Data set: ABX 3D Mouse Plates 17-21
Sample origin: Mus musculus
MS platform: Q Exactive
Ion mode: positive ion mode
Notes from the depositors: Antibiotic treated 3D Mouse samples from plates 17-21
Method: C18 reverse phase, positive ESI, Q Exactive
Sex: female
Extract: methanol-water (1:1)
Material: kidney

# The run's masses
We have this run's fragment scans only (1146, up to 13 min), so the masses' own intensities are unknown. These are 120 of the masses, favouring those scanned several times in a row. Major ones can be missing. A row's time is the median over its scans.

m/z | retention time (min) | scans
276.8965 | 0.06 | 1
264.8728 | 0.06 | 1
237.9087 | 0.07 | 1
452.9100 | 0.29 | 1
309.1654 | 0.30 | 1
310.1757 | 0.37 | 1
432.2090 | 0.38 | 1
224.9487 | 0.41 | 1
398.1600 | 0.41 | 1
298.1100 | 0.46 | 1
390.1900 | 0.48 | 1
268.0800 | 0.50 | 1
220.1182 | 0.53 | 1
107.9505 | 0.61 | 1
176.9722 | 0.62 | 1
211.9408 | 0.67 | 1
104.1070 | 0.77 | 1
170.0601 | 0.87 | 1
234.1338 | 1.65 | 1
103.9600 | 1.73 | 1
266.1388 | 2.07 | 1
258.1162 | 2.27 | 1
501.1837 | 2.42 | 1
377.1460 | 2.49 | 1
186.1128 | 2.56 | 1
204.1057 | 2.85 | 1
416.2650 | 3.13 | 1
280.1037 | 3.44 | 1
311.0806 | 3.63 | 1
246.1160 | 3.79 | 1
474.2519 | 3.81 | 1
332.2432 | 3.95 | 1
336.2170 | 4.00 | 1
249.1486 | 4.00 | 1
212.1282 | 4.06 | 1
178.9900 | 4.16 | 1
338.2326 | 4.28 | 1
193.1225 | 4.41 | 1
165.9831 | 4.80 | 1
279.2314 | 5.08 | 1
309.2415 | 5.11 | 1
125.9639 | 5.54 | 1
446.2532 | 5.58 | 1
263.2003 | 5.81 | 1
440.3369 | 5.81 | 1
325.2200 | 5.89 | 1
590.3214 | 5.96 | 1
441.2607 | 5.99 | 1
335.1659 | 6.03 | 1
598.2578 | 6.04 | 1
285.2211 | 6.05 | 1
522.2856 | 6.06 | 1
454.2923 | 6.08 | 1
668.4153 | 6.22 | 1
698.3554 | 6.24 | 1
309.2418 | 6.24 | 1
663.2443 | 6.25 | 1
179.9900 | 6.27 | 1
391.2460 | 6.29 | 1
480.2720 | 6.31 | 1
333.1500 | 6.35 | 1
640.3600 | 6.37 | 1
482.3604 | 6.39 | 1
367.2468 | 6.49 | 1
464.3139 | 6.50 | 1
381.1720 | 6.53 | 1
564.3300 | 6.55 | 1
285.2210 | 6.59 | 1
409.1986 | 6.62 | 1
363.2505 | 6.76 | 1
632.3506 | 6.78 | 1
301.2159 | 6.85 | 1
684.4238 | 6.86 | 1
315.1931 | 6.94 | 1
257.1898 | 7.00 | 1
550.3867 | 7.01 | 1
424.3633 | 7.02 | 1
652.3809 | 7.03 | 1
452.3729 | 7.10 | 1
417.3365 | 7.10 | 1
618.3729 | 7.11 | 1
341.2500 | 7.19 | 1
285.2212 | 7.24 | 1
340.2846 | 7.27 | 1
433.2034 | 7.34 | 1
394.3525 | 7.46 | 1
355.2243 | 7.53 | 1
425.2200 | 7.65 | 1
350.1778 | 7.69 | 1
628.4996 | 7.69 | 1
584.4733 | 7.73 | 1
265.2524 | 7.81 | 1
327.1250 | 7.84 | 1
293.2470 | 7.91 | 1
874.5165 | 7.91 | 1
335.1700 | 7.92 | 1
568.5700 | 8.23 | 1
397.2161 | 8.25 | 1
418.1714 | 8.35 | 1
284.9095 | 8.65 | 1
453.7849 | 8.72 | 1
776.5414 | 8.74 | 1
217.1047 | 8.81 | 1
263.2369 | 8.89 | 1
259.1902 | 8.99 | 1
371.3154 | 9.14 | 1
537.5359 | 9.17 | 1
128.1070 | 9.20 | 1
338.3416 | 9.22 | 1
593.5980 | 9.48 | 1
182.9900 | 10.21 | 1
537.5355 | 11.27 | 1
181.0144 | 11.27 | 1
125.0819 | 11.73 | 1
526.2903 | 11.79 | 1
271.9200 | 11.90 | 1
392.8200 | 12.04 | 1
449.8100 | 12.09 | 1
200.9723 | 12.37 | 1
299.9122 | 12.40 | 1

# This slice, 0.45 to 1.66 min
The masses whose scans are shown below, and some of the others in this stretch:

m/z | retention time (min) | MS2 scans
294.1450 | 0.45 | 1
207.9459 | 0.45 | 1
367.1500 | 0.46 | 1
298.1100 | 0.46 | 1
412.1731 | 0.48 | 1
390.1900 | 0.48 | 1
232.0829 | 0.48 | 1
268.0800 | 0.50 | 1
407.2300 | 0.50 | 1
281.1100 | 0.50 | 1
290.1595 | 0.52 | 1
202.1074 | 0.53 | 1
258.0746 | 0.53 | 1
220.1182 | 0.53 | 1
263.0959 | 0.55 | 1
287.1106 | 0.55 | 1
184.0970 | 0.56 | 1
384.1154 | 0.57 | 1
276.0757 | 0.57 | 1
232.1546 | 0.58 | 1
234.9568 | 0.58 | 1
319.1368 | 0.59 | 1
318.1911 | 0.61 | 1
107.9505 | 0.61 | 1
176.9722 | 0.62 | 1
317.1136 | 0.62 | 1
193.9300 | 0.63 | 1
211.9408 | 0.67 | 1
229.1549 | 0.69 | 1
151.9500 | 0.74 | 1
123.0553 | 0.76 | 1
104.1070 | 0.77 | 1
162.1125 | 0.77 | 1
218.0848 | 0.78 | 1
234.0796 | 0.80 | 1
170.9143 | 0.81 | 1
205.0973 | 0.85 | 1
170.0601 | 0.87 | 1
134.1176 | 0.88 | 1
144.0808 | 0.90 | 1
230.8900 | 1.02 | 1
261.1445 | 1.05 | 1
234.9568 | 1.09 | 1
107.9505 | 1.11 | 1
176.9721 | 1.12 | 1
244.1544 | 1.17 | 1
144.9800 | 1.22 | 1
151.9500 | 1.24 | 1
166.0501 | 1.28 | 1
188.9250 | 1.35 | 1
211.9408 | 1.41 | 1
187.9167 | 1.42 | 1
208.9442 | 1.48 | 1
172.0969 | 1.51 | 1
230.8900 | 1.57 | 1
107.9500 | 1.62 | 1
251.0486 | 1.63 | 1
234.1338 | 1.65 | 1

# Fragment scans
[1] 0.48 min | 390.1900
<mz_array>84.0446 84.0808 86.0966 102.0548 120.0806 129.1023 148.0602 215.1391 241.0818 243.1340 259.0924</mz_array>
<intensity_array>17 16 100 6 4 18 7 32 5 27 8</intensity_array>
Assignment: Fragments with one fitting formula: 129.1023 C6H13N2O+, 102.0548 C4H8NO2+, 86.0966 C5H12N+, 84.0808 C5H10N+, 84.0446 C4H6NO+. Often a marker: 86.0966 (leucine or isoleucine immonium), 84.0808 (lysine or pipecolate immonium), 84.0446 (glutamate or glutamine fragment); isomers are possible.

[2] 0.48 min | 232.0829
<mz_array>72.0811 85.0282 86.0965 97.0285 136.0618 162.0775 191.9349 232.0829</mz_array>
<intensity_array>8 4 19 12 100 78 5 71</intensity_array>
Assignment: Ion formula C10H10N5O2+; adduct and structure open. Confidence 0.98. Class: Imidazopyrimidines.
Peaks:
85.0282 = C4H5O2+
97.0285 = C5H5O2+
136.0618 = C5H6N5+ (loss of C5H4O2)
162.0775 = C7H8N5+ (loss of C3H2O2)
232.0829 = C10H10N5O2+ precursor

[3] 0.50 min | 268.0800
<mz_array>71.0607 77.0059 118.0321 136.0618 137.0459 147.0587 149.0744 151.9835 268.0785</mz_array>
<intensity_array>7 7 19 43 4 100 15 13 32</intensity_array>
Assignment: C8H18N3O3S2+; most likely C8H17N3O3S2 as [M+H]+. No structure assigned. Confidence 0.97. Class: Carboxylic acids and derivatives.
Structure candidates for C8H17N3O3S2 [M+H]+, most likely first:
NCCC(=O)NCCSSCC(N)C(=O)O (in silico) (0.21)
something else (0.79)
Peaks:
71.0607 = C3H7N2+
77.0059 = C2H5OS+
118.0321 = C4H8NOS+
137.0459 = C5H13S2+
147.0587 = C5H11N2OS+
149.0744 = C5H13N2OS+
151.9835 = C3H6NO2S2+
268.0785 = C8H18N3O3S2+ precursor

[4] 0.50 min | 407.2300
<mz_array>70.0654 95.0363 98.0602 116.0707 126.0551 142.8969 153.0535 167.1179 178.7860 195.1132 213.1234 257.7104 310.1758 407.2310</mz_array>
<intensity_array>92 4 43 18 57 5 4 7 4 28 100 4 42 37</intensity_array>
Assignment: C20H31N4O5+; most likely C20H30N4O5 as [M+H]+. No structure assigned. Confidence 0.97.
Structure candidates for C20H30N4O5 [M+H]+, most likely first:
O=C(O)C1CCCN1C(=O)C1CCCN1C(=O)C1CCCN1C(=O)C1CCCN1 (in silico) (0.22)
O=C(OC(=O)C1CCCN1C(=O)C1CCCN1)C1CCCN1C(=O)C1CCCN1 (0.04)
something else (0.74)
Peaks:
70.0654 = C4H8N+
98.0602 = C5H8NO+
116.0707 = C5H10NO2+
126.0551 = C6H8NO2+
167.1179 = C9H15N2O+
195.1132 = C10H15N2O2+
213.1234 = C10H17N2O3+
310.1758 = C15H24N3O4+ (loss of C5H7NO)
407.2310 = C20H31N4O5+ precursor

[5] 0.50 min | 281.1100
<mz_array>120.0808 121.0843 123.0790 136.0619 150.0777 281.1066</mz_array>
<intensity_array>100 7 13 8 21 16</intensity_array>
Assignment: Fragments with one fitting formula: 136.0619 C5H6N5+, 120.0808 C8H10N+. Often a marker: 120.0808 (phenylalanine immonium); isomers are possible.

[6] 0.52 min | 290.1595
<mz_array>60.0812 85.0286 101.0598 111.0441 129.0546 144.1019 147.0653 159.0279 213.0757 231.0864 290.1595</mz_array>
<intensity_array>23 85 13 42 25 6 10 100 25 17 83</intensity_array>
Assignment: Fragments are those of a acylcarnitine. Mass fits CAR 6:1;O2, C13H23NO6, as [M+H]+. Only the carbons, unsaturation and extra oxygens of the chain are known.
Peaks:
60.0812 = C3H10N+
85.0286 = C4H5O2+
101.0598 = C5H9O2+
111.0441 = C6H7O2+
129.0546 = C6H9O3+
144.1019 = C7H14NO2+
147.0653 = C6H11O4+
159.0279 = C6H7O5+
213.0757 = C10H13O5+
231.0864 = C10H15O6+ (loss of C3H9N)
290.1595 = C13H24NO6+ precursor

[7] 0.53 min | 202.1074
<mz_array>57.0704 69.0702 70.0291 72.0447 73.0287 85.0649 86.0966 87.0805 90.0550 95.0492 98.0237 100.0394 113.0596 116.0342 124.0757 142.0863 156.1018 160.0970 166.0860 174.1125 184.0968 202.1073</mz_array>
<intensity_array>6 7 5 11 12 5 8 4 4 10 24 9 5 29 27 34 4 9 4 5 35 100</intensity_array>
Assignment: Ion formula C9H16NO4+; adduct and structure open. Confidence 1.00. Class: Organooxygen compounds.
Peaks:
57.0704 = C4H9+
69.0702 = C5H9+
70.0291 = C3H4NO+
72.0447 = C3H6NO+
73.0287 = C3H5O2+
85.0649 = C5H9O+
86.0966 = C5H12N+
87.0805 = C5H11O+
90.0550 = C3H8NO2+
95.0492 = C6H7O+
98.0237 = C4H4NO2+
100.0394 = C4H6NO2+
113.0596 = C6H9O2+ (loss of C3H7NO2)
116.0342 = C4H6NO3+ (loss of C5H10O)
124.0757 = C7H10NO+ (loss of C2H6O3)
142.0863 = C7H12NO2+ (loss of C2H4O2)
156.1018 = C8H14NO2+ (loss of CH2O2)
160.0970 = C7H14NO3+ (loss of C2H2O)
166.0860 = C9H12NO2+ (loss of 2 H2O)
174.1125 = C8H16NO3+ (loss of CO)
184.0968 = C9H14NO3+ (loss of H2O)
202.1073 = C9H16NO4+ precursor

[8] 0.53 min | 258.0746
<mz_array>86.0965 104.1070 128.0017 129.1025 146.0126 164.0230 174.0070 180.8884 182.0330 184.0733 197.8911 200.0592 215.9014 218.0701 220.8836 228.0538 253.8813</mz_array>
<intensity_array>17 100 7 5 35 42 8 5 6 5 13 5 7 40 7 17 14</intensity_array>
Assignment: Fragments with one fitting formula: 129.1025 C6H13N2O+, 104.1070 C5H14NO+, 86.0965 C5H12N+. Often a marker: 104.1070 (choline); isomers are possible.

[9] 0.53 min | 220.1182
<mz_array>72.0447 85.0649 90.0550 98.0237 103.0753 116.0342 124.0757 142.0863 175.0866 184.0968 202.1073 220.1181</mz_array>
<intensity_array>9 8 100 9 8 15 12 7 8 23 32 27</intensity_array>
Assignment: Neutral formula C9H17NO5 ([M+H]+); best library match pantothenic acid, SMILES CC(C)(CO)C(O)C(=O)NCCC(=O)O. A positional isomer or stereoisomer could give the same spectrum.
Peaks:
72.0447 = C3H6NO+
85.0649 = C5H9O+
90.0550 = C3H8NO2+
98.0237 = C4H4NO2+
103.0753 = C5H11O2+ (piece *C(O)C(C)(C)CO)
116.0342 = C4H6NO3+ (piece *C(=O)NCCC(=O)O)
124.0757 = C7H10NO+
142.0863 = C7H12NO2+ (loss of C2H6O3)
184.0968 = C9H14NO3+ (loss of 2 H2O)
202.1073 = C9H16NO4+ (loss of H2O)
220.1181 = C9H18NO5+ precursor

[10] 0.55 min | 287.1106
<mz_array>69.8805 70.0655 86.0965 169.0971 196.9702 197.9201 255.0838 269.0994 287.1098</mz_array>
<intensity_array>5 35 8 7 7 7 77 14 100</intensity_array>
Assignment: Precursor loses H2O to 269.0994, CH4O to 255.0838. Fragments with one fitting formula: 169.0971 C8H13N2O2+, 86.0965 C5H12N+, 70.0655 C4H8N+. Often a marker: 70.0655 (proline immonium); isomers are possible. Ranked ion formulas (unconfirmed): C9H15N6O5+ 0.40.

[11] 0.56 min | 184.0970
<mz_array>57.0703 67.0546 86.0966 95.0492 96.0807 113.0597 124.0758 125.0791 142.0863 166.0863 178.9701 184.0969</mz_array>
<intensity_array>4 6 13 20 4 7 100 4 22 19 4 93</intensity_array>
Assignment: Appears at about the same time as scan 9, and the two masses fit one molecule, C9H17NO5, as [M+H]+ there and [M+H-2H2O]+ here. That would make the ion C9H14NO3+.
Peaks:
57.0703 = C4H9+
67.0546 = C5H7+
86.0966 = C5H12N+ (loss of C4H2O3)
95.0492 = C6H7O+ (loss of C3H7NO2)
96.0807 = C6H10N+ (loss of C3H4O3)
113.0597 = C6H9O2+ (loss of C3H5NO)
124.0758 = C7H10NO+ (loss of C2H4O2)
142.0863 = C7H12NO2+ (loss of C2H2O)
166.0863 = C9H12NO2+ (loss of H2O)
184.0969 = C9H14NO3+ precursor

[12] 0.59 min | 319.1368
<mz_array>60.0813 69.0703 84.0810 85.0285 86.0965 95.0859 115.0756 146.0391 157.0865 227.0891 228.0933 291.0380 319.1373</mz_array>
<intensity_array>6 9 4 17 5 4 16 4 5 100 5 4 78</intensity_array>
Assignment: C12H24NaO8+; most likely C12H24O8 as [M+Na]+. No structure assigned. Confidence 0.70.
Peaks:
69.0703 = C5H9+
85.0285 = C4H5O2+
95.0859 = C7H11+
115.0756 = C6H11O2+
157.0865 = C8H13O3+
227.0891 = C9H16NaO5+ (loss of C3H8O3)
319.1373 = C12H24NaO8+ precursor

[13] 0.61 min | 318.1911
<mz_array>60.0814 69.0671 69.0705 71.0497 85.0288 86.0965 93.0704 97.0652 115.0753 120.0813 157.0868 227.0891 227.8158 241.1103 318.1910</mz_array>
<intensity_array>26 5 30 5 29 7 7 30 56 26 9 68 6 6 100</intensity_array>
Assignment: Tentative composition C15H28NO6+. Confidence 0.54.
Peaks:
60.0814 = C3H10N+
69.0705 = C5H9+
71.0497 = C4H7O+
85.0288 = C4H5O2+
86.0965 = C5H12N+
93.0704 = C7H9+
97.0652 = C6H9O+
115.0753 = C6H11O2+
120.0813 = C8H10N+
157.0868 = C8H13O3+
318.1910 = C15H28NO6+ precursor

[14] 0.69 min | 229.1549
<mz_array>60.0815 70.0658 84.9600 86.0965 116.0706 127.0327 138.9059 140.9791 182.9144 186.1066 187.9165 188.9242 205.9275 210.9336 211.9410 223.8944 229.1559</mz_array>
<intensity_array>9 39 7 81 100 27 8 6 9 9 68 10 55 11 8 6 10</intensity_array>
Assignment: C11H21N2O3+; most likely C11H20N2O3 as [M+H]+. No structure assigned. Confidence 0.92. Class: Carboxylic acids and derivatives.
Structure candidates for C11H20N2O3 [M+H]+, most likely first:
Leucylproline, CC(C)CC(N)C(=O)N1CCCC1C(=O)O (0.33)
H-Ile-Pro-OH, CCC(C)C(N)C(=O)N1CCCC1C(=O)O (0.15)
something else (0.52)
Peaks:
60.0815 = C3H10N+
70.0658 = C4H8N+
86.0965 = C5H12N+
116.0706 = C5H10NO2+
229.1559 = C11H21N2O3+ precursor

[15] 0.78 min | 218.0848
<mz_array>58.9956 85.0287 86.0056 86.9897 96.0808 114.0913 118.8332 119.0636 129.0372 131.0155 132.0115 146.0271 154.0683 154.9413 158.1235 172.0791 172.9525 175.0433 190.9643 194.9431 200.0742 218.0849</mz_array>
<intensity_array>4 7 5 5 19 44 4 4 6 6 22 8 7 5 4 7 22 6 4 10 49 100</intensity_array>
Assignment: C9H16NO3S+; most likely C9H15NO3S as [M+H]+. No structure assigned. Confidence 0.78. Class: Carboxylic acids and derivatives.
Peaks:
58.9956 = C2H3S+
85.0287 = C4H5O2+
86.0056 = C3H4NS+
86.9897 = C3H3OS+
96.0808 = C6H10N+
114.0913 = C6H12NO+
129.0372 = C6H9OS+ (loss of C3H7NO2)
131.0155 = C5H7O2S+ (loss of C4H9NO)
132.0115 = C4H6NO2S+ (loss of C5H10O)
146.0271 = C5H8NO2S+ (loss of C4H8O)
154.0683 = C8H12NS+ (loss of CH2O2 + H2O)
172.0791 = C8H14NOS+ (loss of CH2O2)
175.0433 = C7H11O3S+ (loss of C2H5N)
200.0742 = C9H14NO2S+ (loss of H2O)
218.0849 = C9H16NO3S+ precursor

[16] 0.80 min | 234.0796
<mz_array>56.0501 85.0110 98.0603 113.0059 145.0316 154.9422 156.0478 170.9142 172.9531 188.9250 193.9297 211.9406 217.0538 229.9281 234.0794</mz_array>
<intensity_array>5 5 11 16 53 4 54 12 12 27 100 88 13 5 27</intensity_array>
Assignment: Tentative composition C9H16NO4S+. This spectrum alone may not be enough to confirm it. Much of the strong signal is not assigned to this ion.

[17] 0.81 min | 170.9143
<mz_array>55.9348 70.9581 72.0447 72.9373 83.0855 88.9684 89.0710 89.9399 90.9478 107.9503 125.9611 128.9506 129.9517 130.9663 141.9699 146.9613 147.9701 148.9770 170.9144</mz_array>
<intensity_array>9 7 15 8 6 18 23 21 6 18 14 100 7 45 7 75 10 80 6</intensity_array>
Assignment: Likely inorganic or metal-containing ion. Confidence 0.80.

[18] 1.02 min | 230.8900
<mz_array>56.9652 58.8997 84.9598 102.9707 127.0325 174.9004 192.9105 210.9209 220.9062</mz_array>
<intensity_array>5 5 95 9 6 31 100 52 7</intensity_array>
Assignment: Likely inorganic or metal-containing ion. Confidence 0.80.

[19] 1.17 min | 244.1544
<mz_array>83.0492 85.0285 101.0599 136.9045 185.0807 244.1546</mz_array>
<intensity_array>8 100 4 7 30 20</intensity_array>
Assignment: [M]+ of CAR 5:1, C12H22NO4; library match, given at the level the spectrum supports. Double-bond position and branching are not determined.
Peaks:
83.0492 = C5H7O+
85.0285 = C4H5O2+
101.0599 = C5H9O2+
185.0807 = C9H13O4+ (loss of C3H9N)
244.1546 = C12H22NO4+ precursor

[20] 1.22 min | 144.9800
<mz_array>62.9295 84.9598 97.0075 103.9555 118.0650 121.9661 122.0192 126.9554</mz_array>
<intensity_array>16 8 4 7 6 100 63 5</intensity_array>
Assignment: Likely inorganic or metal-containing ion. Confidence 0.80.

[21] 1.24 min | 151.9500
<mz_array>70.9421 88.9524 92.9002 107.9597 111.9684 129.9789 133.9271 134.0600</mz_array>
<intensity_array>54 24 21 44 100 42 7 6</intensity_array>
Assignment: Likely inorganic or metal-containing ion. Confidence 0.80.

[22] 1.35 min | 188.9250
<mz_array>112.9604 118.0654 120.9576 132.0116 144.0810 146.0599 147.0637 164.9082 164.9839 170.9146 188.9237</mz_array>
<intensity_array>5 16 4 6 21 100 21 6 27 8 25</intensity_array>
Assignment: Unknown.

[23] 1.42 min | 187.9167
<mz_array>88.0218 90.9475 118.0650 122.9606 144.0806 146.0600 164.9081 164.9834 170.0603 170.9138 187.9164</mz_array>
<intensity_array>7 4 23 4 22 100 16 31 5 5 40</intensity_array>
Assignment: Not annotated.

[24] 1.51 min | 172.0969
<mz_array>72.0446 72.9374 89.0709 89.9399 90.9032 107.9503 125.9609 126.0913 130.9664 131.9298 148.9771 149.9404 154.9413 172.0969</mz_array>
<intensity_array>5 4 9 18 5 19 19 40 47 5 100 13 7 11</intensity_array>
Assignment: Ion formula C8H14NO3+; adduct and structure open. A better scan would help confirm this. Much of the strong signal is not assigned to this ion.

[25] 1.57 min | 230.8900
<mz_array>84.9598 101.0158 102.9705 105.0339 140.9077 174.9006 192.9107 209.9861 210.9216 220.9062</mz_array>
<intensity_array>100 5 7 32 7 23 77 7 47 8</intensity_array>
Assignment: Likely inorganic or metal-containing ion. Confidence 0.80.

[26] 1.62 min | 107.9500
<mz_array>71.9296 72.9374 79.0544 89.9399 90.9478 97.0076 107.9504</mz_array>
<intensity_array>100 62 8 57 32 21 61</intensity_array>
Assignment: Likely inorganic or metal-containing ion. Confidence 0.80.

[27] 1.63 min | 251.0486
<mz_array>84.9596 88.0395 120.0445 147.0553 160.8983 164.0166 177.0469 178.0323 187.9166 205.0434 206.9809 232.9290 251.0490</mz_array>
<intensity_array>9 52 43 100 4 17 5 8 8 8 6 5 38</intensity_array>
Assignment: C11H11N2O3S+; most likely C11H10N2O3S as [M+H]+. No structure assigned. Confidence 0.97.
Structure candidates for C11H10N2O3S [M+H]+, most likely first:
O=C(O)C1CSC2(N1)C(=O)Nc1ccccc12 (0.26)
O=C(O)C1CSC2Nc3ccccc3C(=O)N21 (in silico) (0.09)
something else (0.65)
Peaks:
88.0395 = C3H6NO2+
120.0445 = C7H6NO+
147.0553 = C8H7N2O+
164.0166 = C8H6NOS+ (loss of C3H5NO2)
178.0323 = C9H8NOS+ (loss of C2H3NO2)
205.0434 = C10H9N2OS+ (loss of CH2O2)
251.0490 = C11H11N2O3S+ precursor

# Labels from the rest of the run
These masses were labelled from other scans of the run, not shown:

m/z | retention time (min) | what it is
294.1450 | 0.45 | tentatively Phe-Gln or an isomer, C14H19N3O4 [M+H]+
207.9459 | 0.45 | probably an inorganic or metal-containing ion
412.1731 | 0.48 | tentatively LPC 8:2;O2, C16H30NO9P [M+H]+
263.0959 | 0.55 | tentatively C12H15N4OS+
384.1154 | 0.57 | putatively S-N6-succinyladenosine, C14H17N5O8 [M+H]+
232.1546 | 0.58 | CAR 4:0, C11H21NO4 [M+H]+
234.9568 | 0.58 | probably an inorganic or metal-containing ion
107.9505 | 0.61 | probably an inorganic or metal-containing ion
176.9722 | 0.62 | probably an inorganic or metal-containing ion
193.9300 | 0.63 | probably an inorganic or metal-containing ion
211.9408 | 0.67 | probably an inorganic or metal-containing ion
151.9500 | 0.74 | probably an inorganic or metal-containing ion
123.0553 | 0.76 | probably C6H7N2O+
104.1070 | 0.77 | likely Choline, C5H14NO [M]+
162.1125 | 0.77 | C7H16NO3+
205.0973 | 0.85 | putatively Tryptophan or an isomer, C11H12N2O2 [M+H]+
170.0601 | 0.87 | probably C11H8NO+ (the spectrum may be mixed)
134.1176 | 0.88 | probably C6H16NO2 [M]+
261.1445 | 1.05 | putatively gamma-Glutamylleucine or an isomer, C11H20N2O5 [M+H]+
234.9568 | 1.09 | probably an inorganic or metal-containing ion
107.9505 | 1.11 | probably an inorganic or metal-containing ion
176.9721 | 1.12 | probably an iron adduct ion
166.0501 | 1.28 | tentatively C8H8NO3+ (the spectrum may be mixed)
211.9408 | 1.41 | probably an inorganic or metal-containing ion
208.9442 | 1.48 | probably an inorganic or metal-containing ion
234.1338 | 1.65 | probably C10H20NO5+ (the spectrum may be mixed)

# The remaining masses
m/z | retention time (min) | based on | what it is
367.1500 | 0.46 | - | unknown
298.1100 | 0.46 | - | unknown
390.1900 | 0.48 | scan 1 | unknown
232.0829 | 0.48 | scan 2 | C10H10N5O2+
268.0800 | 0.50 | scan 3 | probably C8H17N3O3S2 [M+H]+
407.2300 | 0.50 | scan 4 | probably C20H30N4O5 [M+H]+
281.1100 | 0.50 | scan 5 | unknown
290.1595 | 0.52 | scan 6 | CAR 6:1;O2, C13H23NO6 [M+H]+
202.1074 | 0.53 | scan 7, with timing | probably [M+H-H2O]+ of the molecule that gives 220.1182 (putatively pantothenic acid)
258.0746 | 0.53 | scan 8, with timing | probably [M+K]+ of the molecule that gives 220.1182 (putatively pantothenic acid)
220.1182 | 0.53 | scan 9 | putatively pantothenic acid, C9H17NO5 [M+H]+
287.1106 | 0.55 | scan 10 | unknown
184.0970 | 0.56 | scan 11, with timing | probably [M+H-2H2O]+ of the molecule that gives 220.1182 (putatively pantothenic acid)
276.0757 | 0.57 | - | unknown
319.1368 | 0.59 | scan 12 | probably C12H24O8 [M+Na]+
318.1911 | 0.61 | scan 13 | tentatively C15H28NO6+
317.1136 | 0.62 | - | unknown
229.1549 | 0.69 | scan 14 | probably C11H20N2O3 [M+H]+
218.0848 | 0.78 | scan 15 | probably C9H15NO3S [M+H]+
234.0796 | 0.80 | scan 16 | tentatively C9H16NO4S+ (the spectrum may be mixed)
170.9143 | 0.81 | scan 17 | probably an inorganic or metal-containing ion
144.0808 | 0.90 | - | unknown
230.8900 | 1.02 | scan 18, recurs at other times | probably an inorganic or metal-containing ion (perhaps background, or a peak's tail)
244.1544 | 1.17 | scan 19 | putatively CAR 5:1, C12H22NO4 [M]+
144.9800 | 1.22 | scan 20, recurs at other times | probably an inorganic or metal-containing ion (perhaps background, or a peak's tail)
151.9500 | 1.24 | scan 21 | probably an inorganic or metal-containing ion
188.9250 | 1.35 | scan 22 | unknown
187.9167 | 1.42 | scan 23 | unknown
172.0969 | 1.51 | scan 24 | probably C8H14NO3+ (the spectrum may be mixed)
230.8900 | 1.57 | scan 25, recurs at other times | probably an inorganic or metal-containing ion (perhaps background, or a peak's tail)
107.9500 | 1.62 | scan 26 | probably an inorganic or metal-containing ion
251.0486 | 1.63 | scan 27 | probably C11H10N2O3S [M+H]+

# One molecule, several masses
- At 0.53 min, 4 masses probably come from one molecule, putatively pantothenic acid (C9H17NO5): 220.1182 [M+H]+, 258.0746 [M+K]+, 202.1074 [M+H-H2O]+ and 184.0970 [M+H-2H2O]+.